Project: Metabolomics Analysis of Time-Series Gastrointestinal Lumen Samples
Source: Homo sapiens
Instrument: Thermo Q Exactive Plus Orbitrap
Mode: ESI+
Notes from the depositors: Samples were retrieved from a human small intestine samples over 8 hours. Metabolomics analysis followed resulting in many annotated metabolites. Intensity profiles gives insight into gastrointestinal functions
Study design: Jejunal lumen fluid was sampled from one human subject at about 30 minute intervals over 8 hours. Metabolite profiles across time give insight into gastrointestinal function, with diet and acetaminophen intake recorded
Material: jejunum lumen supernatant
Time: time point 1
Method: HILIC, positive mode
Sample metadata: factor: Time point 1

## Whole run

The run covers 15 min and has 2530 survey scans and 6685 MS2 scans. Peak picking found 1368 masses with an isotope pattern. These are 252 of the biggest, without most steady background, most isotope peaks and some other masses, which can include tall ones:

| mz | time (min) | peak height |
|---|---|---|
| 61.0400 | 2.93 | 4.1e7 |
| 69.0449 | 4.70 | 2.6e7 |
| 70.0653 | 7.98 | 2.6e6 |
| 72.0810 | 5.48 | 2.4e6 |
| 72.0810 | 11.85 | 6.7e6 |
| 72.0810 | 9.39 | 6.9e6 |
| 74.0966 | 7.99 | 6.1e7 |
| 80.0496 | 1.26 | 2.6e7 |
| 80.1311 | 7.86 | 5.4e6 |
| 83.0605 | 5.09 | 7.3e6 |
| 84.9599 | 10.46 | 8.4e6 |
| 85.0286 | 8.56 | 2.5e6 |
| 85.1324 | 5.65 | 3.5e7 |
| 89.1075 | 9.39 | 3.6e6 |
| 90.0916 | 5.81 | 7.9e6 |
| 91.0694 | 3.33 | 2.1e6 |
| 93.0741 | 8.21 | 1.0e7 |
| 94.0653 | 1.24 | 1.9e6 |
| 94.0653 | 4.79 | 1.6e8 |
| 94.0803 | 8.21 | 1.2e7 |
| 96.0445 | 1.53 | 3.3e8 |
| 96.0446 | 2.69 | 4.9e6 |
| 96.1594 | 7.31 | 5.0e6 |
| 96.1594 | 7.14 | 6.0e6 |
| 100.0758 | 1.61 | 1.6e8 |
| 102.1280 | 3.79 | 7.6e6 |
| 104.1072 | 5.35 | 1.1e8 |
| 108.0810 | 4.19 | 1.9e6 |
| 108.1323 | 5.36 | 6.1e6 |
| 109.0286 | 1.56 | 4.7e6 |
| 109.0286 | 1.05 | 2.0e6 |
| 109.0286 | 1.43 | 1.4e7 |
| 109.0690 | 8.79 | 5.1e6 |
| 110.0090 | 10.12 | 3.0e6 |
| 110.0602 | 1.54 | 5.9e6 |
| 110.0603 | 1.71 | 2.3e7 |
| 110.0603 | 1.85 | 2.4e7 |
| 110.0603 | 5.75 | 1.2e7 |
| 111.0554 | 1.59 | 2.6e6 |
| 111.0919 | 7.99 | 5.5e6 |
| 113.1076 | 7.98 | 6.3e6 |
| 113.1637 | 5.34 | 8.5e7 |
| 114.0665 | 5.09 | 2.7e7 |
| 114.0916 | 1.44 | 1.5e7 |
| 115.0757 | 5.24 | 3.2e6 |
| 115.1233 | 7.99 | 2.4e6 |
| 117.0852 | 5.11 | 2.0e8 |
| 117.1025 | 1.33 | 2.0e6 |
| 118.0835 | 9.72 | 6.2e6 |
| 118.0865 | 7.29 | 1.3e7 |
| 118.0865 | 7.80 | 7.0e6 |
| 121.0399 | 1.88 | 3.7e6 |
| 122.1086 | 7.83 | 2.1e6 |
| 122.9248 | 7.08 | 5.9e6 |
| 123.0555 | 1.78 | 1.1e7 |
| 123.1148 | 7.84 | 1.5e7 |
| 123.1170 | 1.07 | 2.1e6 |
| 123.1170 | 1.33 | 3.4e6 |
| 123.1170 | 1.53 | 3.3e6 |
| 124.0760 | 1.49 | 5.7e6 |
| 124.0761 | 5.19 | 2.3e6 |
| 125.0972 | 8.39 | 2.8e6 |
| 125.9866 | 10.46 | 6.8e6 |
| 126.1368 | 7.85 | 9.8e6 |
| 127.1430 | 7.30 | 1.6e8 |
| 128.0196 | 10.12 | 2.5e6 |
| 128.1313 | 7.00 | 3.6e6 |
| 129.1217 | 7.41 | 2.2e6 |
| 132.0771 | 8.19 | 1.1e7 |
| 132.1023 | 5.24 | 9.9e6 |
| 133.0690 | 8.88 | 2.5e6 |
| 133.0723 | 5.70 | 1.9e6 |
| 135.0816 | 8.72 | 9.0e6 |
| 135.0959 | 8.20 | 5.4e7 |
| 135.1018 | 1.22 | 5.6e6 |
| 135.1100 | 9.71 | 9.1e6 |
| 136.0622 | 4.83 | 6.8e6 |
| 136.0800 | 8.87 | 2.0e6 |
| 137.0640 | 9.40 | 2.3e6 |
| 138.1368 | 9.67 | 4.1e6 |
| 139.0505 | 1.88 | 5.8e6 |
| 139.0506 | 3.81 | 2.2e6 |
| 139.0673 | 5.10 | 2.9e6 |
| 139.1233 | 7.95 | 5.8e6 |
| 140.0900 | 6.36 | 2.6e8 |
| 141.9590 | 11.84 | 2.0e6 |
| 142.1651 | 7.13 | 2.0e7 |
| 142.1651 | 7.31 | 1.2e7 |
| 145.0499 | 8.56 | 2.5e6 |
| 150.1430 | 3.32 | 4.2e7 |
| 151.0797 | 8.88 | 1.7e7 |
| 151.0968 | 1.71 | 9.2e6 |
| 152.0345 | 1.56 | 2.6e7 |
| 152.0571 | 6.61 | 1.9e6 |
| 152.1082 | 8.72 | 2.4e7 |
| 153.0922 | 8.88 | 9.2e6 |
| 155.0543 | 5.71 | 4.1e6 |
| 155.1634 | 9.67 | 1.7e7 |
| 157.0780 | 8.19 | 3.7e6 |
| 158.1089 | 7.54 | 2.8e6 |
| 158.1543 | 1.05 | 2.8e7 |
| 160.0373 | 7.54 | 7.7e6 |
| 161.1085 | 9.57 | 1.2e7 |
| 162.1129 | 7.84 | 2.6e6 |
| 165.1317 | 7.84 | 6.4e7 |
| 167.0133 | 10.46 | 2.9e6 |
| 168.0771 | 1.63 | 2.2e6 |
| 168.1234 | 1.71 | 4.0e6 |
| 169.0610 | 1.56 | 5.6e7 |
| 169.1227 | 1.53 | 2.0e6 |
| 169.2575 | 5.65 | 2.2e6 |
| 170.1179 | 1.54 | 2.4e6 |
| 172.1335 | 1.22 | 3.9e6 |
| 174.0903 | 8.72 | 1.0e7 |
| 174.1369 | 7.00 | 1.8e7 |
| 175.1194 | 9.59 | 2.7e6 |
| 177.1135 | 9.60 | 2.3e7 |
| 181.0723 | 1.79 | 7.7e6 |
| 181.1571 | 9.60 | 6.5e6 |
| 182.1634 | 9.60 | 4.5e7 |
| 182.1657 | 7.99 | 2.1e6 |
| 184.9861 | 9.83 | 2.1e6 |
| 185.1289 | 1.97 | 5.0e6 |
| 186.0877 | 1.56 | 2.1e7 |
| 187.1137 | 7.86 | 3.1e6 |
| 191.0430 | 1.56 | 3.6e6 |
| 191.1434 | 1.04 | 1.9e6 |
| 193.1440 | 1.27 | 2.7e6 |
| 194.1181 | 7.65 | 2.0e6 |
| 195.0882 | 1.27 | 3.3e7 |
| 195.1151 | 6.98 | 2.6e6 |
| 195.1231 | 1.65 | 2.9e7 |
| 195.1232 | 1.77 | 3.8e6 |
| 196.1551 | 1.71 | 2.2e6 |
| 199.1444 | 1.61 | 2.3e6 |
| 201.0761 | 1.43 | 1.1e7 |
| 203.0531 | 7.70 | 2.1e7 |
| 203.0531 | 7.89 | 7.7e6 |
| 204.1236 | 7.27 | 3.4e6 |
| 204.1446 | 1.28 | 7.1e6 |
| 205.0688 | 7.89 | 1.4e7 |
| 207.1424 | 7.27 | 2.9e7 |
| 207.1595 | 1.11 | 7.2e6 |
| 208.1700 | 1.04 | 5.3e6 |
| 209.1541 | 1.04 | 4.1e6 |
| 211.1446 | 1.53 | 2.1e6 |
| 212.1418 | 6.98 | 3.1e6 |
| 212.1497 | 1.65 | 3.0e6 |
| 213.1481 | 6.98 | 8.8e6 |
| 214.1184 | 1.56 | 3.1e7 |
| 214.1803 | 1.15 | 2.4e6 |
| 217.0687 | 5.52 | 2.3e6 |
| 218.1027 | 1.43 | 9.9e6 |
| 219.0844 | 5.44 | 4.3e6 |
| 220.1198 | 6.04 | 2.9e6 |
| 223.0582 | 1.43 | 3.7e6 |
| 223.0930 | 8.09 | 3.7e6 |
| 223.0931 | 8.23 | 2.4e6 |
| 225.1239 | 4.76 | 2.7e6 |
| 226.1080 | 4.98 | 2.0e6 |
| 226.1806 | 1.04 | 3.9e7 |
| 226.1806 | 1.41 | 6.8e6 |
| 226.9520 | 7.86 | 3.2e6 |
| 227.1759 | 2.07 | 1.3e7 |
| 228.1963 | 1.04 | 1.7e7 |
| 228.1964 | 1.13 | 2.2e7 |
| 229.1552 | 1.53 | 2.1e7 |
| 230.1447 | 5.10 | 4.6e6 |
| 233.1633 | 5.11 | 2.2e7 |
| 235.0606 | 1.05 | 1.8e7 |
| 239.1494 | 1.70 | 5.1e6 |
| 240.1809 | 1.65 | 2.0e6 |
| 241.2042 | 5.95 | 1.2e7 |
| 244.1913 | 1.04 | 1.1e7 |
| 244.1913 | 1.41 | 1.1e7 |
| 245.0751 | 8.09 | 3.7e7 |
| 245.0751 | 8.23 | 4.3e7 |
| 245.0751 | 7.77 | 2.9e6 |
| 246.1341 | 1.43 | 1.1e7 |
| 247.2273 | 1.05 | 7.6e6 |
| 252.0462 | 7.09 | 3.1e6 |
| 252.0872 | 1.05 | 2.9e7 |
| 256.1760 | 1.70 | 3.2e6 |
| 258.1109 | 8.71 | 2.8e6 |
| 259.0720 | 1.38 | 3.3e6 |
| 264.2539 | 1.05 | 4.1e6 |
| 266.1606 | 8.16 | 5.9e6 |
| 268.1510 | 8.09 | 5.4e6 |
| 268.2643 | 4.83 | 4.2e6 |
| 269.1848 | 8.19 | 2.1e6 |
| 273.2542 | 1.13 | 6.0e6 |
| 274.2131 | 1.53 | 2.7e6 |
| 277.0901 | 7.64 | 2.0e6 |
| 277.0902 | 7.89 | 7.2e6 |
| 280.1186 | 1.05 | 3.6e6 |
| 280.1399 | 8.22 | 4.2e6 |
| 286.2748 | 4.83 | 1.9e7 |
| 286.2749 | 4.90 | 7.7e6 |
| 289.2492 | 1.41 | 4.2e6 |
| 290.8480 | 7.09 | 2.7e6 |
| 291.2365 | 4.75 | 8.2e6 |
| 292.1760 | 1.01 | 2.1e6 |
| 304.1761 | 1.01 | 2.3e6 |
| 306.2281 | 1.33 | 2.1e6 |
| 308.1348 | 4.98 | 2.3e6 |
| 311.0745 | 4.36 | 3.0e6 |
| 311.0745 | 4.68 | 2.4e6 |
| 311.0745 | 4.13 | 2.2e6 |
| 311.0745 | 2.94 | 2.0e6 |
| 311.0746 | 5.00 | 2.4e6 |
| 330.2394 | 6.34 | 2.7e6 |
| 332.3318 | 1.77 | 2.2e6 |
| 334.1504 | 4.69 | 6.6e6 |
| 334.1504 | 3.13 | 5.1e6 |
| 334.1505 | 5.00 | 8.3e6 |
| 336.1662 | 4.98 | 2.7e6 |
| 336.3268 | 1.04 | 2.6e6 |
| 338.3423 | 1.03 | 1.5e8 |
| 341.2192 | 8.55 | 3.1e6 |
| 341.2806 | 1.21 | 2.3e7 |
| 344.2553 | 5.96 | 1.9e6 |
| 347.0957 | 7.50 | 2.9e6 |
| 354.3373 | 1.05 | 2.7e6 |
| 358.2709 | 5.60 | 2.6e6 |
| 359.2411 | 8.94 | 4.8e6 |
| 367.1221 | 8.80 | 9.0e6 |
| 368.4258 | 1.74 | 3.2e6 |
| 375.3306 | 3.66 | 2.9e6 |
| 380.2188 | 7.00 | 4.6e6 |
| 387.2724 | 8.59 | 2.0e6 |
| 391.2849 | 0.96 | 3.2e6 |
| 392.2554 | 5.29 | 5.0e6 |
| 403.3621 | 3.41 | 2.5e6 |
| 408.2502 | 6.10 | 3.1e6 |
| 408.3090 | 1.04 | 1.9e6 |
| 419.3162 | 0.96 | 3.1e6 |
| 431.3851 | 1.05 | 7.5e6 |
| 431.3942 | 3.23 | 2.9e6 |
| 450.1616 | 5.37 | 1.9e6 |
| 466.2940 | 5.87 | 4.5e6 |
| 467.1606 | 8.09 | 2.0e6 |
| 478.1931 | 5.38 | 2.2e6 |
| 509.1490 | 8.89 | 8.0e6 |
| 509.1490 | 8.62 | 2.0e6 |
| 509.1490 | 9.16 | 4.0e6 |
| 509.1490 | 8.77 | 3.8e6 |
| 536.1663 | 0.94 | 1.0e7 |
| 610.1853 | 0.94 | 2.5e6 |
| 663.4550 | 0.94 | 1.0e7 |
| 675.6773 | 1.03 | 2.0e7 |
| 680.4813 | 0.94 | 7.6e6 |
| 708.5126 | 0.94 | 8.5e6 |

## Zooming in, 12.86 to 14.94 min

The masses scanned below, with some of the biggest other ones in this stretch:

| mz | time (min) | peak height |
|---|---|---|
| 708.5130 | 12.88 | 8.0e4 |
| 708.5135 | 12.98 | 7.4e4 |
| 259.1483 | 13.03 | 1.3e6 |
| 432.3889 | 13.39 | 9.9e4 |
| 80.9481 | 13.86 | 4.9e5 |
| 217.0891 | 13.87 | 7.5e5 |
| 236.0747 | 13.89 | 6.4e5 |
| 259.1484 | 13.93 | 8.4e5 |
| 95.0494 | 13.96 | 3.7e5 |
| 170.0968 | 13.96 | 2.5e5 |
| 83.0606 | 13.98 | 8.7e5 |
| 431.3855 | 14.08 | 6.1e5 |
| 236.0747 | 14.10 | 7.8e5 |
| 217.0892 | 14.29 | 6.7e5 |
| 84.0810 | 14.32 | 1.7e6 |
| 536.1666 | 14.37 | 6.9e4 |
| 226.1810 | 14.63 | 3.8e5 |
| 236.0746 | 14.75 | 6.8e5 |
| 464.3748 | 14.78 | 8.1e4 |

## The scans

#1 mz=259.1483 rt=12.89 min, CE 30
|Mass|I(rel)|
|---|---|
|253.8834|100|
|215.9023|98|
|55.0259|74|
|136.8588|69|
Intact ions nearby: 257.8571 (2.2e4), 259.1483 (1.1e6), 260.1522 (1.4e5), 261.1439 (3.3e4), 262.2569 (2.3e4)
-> Reads as inorganic or metal-containing ion. This scan alone may not settle the call. (p = 0.78)

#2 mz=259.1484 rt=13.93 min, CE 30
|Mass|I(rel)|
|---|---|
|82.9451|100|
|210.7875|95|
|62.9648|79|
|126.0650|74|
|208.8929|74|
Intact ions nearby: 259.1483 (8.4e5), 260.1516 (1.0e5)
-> Reads as inorganic or metal-containing ion. This scan alone may not settle the call. (p = 0.78)

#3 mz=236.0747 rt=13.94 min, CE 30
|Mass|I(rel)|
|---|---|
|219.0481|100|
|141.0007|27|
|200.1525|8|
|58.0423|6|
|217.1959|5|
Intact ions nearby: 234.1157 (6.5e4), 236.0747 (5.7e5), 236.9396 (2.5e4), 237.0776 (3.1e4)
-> Composition C12H14NO2S+; not identified further. This scan alone may not settle the call. (p = 0.96).
Fragment ions: 141.0007 = C6H5O2S+ (C6H9N lost); 219.0481 = C12H11O2S+ (NH3 lost)

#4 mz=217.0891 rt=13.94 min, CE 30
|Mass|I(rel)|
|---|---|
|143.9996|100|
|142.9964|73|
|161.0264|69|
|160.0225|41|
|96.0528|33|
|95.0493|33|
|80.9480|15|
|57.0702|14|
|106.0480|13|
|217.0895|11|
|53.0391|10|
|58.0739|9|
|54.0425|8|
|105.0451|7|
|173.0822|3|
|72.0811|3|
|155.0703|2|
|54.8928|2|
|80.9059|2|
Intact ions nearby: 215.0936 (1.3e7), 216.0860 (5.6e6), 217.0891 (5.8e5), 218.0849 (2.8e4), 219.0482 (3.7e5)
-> Likely magnesium adduct ion: MgC4H16N3O4Na+. (p = 0.55)

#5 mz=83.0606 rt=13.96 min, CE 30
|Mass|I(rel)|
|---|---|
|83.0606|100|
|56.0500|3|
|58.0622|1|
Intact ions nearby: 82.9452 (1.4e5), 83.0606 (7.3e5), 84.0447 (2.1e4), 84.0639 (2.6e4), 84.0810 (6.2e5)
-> C4H7N2+; most likely C4H6N2 as [M+H]+. No structure assigned. This scan alone may not settle the call. (p = 0.88).
Chance of each structure for C4H6N2 [M+H]+: Fomepizole, Cc1cn[nH]c1 (0.41); 4-methylimidazole, Cc1cnc[nH]1 (0.07); 1-Methylimidazole, Cn1ccnc1 (0.03); other (0.49)
Fragment ions: 56.0500 = C3H6N+ (HCN lost); 83.0606 = C4H7N2+ precursor

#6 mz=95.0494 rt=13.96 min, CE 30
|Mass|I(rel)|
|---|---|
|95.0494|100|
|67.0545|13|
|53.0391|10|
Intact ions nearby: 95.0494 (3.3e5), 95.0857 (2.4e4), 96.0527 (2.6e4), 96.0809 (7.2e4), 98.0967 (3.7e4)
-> C6H7O+; most likely C6H6O as [M+H]+. No structure assigned. (p = 0.86).
Chance of each structure for C6H6O [M+H]+: Phenol, Oc1ccccc1 (0.41); bicyclo[2.2.0]hex-5-en-2-one, O=C1CC2C=CC12 (0.04); other (0.55)
Fragment ions: 53.0391 = C4H5+ (C2H2O lost); 67.0545 = C5H7+ (CO lost); 95.0494 = C6H7O+ precursor

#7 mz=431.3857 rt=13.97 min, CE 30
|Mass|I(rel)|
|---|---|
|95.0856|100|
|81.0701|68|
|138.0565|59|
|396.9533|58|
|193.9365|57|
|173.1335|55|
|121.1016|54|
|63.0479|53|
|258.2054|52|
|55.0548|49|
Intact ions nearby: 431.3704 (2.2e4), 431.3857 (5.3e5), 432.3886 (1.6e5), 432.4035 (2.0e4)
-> Ion formula probably C24H51N2O4+. This scan alone may not settle the call. (p = 0.69).
Fragment ions: 55.0548 = C4H7+; 81.0701 = C6H9+; 95.0856 = C7H11+; 121.1016 = C9H13+; 173.1335 = C13H17+

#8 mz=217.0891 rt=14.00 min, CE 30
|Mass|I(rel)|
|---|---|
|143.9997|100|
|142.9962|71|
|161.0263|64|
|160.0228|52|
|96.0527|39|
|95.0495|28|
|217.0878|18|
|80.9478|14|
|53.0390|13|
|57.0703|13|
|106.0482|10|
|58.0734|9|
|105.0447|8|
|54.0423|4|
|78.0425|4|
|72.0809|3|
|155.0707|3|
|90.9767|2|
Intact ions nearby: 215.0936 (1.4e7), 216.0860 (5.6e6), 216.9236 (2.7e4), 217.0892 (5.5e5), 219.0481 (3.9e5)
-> Mass differences fit C4H8 to 161.0263. Small ions: 95.0495 C6H7O+, 57.0703 C4H9+, 53.0390 C4H5+.

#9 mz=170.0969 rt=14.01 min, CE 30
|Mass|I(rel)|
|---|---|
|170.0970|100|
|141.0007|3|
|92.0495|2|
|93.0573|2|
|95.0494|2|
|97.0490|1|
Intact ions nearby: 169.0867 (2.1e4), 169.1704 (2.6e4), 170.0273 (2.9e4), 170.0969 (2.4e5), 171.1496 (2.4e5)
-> Composition C12H12N+; not identified further.

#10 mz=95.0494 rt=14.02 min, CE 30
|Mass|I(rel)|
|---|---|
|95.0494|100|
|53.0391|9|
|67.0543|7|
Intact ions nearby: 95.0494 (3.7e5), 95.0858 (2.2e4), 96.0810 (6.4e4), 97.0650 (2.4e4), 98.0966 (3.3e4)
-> C6H7O+; most likely C6H6O as [M+H]+. No structure assigned. (p = 0.86).
Chance of each structure for C6H6O [M+H]+: Phenol, Oc1ccccc1 (0.41); bicyclo[2.2.0]hex-5-en-2-one, O=C1CC2C=CC12 (0.04); other (0.55)
Fragment ions: 53.0391 = C4H5+ (C2H2O lost); 67.0543 = C5H7+ (CO lost); 95.0494 = C6H7O+ precursor

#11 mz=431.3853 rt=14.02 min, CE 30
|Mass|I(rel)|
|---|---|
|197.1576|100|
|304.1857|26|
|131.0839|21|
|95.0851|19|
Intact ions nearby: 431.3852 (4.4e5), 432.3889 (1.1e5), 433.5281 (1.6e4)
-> Ion formula probably C24H51N2O4+. This scan alone may not settle the call. Much of the strong signal is not assigned to this ion.

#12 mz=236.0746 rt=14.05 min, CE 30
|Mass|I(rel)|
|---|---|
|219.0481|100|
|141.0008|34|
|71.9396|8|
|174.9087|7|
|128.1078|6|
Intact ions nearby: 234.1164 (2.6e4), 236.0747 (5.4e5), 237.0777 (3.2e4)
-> Ion formula probably C12H14NO2S+. (p = 0.62).
Fragment ions: 141.0008 = C6H5O2S+ (C6H9N lost); 219.0481 = C12H11O2S+ (NH3 lost)

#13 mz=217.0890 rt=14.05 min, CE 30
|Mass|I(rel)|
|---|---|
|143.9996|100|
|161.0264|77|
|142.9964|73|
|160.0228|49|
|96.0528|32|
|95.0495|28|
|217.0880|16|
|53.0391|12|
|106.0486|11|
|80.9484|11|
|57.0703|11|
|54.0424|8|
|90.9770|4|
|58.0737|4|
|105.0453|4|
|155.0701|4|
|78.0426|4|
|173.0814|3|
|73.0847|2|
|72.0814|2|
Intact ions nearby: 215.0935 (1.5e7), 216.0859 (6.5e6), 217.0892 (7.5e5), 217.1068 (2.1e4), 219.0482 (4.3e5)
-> Mass differences fit C4H8 to 161.0264. Small ions: 95.0495 C6H7O+, 57.0703 C4H9+, 53.0391 C4H5+.

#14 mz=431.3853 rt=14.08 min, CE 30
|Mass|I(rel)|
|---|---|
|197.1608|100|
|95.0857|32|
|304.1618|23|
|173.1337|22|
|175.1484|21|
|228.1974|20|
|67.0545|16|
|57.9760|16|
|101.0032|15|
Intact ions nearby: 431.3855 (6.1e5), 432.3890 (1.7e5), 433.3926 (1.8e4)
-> Ion formula probably C24H51N2O4+. This scan alone may not settle the call. Much of the strong signal is not assigned to this ion.

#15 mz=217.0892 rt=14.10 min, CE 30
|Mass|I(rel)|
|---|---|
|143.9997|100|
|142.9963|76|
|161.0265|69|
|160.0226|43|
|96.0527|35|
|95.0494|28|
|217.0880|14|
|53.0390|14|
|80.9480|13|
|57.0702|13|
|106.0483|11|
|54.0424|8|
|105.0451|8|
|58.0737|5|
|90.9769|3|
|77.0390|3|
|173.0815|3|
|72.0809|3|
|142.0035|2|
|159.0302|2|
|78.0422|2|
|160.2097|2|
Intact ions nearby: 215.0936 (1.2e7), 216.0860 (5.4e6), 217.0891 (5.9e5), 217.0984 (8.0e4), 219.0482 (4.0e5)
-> Mass differences fit C4H8 to 161.0265. Small ions: 95.0494 C6H7O+, 57.0702 C4H9+, 53.0390 C4H5+.

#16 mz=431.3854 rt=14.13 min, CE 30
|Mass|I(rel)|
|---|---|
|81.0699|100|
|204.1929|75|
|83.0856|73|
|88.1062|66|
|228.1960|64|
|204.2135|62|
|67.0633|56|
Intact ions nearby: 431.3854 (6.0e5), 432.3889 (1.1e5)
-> Ion formula probably C24H51N2O4+. This scan alone may not settle the call.

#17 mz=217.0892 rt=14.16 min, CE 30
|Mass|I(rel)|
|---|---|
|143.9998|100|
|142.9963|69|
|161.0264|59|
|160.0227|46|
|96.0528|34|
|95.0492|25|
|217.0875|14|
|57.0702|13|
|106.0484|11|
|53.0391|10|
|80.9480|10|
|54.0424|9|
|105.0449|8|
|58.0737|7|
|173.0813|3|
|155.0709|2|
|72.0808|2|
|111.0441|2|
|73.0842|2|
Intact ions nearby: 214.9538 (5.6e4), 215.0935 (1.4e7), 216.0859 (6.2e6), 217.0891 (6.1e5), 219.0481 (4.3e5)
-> Likely magnesium adduct ion: MgC4H16N3O4Na+. (p = 0.55)

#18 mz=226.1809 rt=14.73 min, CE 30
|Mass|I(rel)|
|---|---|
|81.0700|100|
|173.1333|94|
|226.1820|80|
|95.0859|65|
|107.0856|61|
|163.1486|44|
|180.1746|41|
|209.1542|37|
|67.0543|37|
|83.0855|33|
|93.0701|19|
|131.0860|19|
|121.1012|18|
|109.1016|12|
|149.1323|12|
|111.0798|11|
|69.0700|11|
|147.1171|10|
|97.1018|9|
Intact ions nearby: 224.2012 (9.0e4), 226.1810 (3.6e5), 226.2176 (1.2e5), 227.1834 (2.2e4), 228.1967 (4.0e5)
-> Composition C13H24NO2+; not identified further. (p = 0.98).
Fragment ions: 67.0543 = C5H7+ (C8H17NO2 lost); 69.0700 = C5H9+ (C8H15NO2 lost); 81.0700 = C6H9+ (C7H15NO2 lost); 83.0855 = C6H11+ (C7H13NO2 lost); 93.0701 = C7H9+ (C6H15NO2 lost); 95.0859 = C7H11+ (C6H13NO2 lost); 97.1018 = C7H13+ (C6H11NO2 lost); 107.0856 = C8H11+ (C5H13NO2 lost); 109.1016 = C8H13+ (C5H11NO2 lost); 111.0798 = C7H11O+ (C6H13NO lost); 121.1012 = C9H13+ (C4H11NO2 lost); 131.0860 = C10H11+; 147.1171 = C11H15+; 149.1323 = C11H17+ (C2H7NO2 lost); 163.1486 = C12H19+ (CH5NO2 lost); 173.1333 = C13H17+ (2 H2O + NH3 lost); 180.1746 = C12H22N+ (CH2O2 lost); 209.1542 = C13H21O2+ (NH3 lost); 226.1820 = C13H24NO2+ precursor

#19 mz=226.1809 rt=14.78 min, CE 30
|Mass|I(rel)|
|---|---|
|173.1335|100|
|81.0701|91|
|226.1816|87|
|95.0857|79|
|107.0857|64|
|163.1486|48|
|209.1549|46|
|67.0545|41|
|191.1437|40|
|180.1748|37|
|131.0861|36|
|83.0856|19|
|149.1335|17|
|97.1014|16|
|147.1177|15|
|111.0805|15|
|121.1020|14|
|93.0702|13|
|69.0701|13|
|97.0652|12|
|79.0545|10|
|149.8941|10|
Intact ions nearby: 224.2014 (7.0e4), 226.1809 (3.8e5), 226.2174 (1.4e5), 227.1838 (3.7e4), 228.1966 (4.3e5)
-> Composition C13H24NO2+; not identified further. (p = 1.00).
Fragment ions: 67.0545 = C5H7+ (C8H17NO2 lost); 69.0701 = C5H9+ (C8H15NO2 lost); 79.0545 = C6H7+ (C7H17NO2 lost); 81.0701 = C6H9+ (C7H15NO2 lost); 83.0856 = C6H11+ (C7H13NO2 lost); 93.0702 = C7H9+ (C6H15NO2 lost); 95.0857 = C7H11+ (C6H13NO2 lost); 97.0652 = C6H9O+ (C7H15NO lost); 97.1014 = C7H13+ (C6H11NO2 lost); 107.0857 = C8H11+ (C5H13NO2 lost); 111.0805 = C7H11O+ (C6H13NO lost); 121.1020 = C9H13+ (C4H11NO2 lost); 131.0861 = C10H11+; 147.1177 = C11H15+; 149.1335 = C11H17+ (C2H7NO2 lost); 163.1486 = C12H19+ (CH5NO2 lost); 173.1335 = C13H17+ (2 H2O + NH3 lost); 180.1748 = C12H22N+ (CH2O2 lost); 191.1437 = C13H19O+ (H2O + NH3 lost); 209.1549 = C13H21O2+ (NH3 lost); 226.1816 = C13H24NO2+ precursor

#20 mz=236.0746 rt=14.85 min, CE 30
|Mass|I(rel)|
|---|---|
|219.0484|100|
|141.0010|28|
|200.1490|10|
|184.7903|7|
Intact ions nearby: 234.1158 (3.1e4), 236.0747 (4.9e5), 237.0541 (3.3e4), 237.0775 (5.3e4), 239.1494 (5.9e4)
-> Composition C12H14NO2S+; not identified further. (p = 0.98).
Fragment ions: 141.0010 = C6H5O2S+ (C6H9N lost); 219.0484 = C12H11O2S+ (NH3 lost)

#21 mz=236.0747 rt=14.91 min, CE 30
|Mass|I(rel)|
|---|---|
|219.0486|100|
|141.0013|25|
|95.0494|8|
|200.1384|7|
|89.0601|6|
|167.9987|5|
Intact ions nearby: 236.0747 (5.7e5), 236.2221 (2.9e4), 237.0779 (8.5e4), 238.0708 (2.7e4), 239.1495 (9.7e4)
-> [M+NH4]+ of C12H10O2S: Diphenylsulfone, O=S(=O)(c1ccccc1)c1ccccc1. (p = 0.95). Likely class: Benzene and substituted derivatives.
Chance of each structure for C12H10O2S [M+NH4]+: Diphenylsulfone, O=S(=O)(c1ccccc1)c1ccccc1 (0.95); other (0.05)
Fragment ions: 95.0494 = C6H7O+ (C6H7NOS lost); 141.0013 = C6H5O2S+ (piece *S(=O)(=O)c1ccccc1); 219.0486 = C12H11O2S+ (NH3 lost)

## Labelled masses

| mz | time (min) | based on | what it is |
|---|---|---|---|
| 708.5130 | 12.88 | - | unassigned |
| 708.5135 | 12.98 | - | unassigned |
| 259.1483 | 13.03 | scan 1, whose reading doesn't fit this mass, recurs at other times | unassigned (perhaps background, or a peak's tail) |
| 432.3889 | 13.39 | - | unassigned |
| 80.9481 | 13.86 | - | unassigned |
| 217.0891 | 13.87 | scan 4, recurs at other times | probably a magnesium adduct ion (perhaps background, or a peak's tail) |
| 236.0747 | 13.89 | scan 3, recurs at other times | probably C12H14NO2S+ (perhaps background, or a peak's tail) |
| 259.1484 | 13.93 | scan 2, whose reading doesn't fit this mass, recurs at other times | unassigned (perhaps background, or a peak's tail) |
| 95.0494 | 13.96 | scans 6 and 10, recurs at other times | probably C6H6O [M+H]+ (perhaps background, or a peak's tail) |
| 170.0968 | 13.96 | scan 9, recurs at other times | probably C12H12N+ (perhaps background, or a peak's tail) |
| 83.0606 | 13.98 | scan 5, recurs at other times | probably C4H6N2 [M+H]+ (perhaps background, or a peak's tail) |
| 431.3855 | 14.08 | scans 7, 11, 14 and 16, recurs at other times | tentatively C24H51N2O4+ (perhaps background, or a peak's tail) |
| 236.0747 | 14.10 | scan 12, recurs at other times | tentatively C12H14NO2S+ (perhaps background, or a peak's tail) |
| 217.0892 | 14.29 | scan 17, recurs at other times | probably a magnesium adduct ion (perhaps background, or a peak's tail) |
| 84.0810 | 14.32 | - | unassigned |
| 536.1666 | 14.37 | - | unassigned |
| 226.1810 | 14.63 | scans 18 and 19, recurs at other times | C13H24NO2+ (perhaps background, or a peak's tail) |
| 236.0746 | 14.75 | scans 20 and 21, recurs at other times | Diphenylsulfone, C12H10O2S [M+NH4]+, usually a lab contaminant (perhaps background, or a peak's tail) |
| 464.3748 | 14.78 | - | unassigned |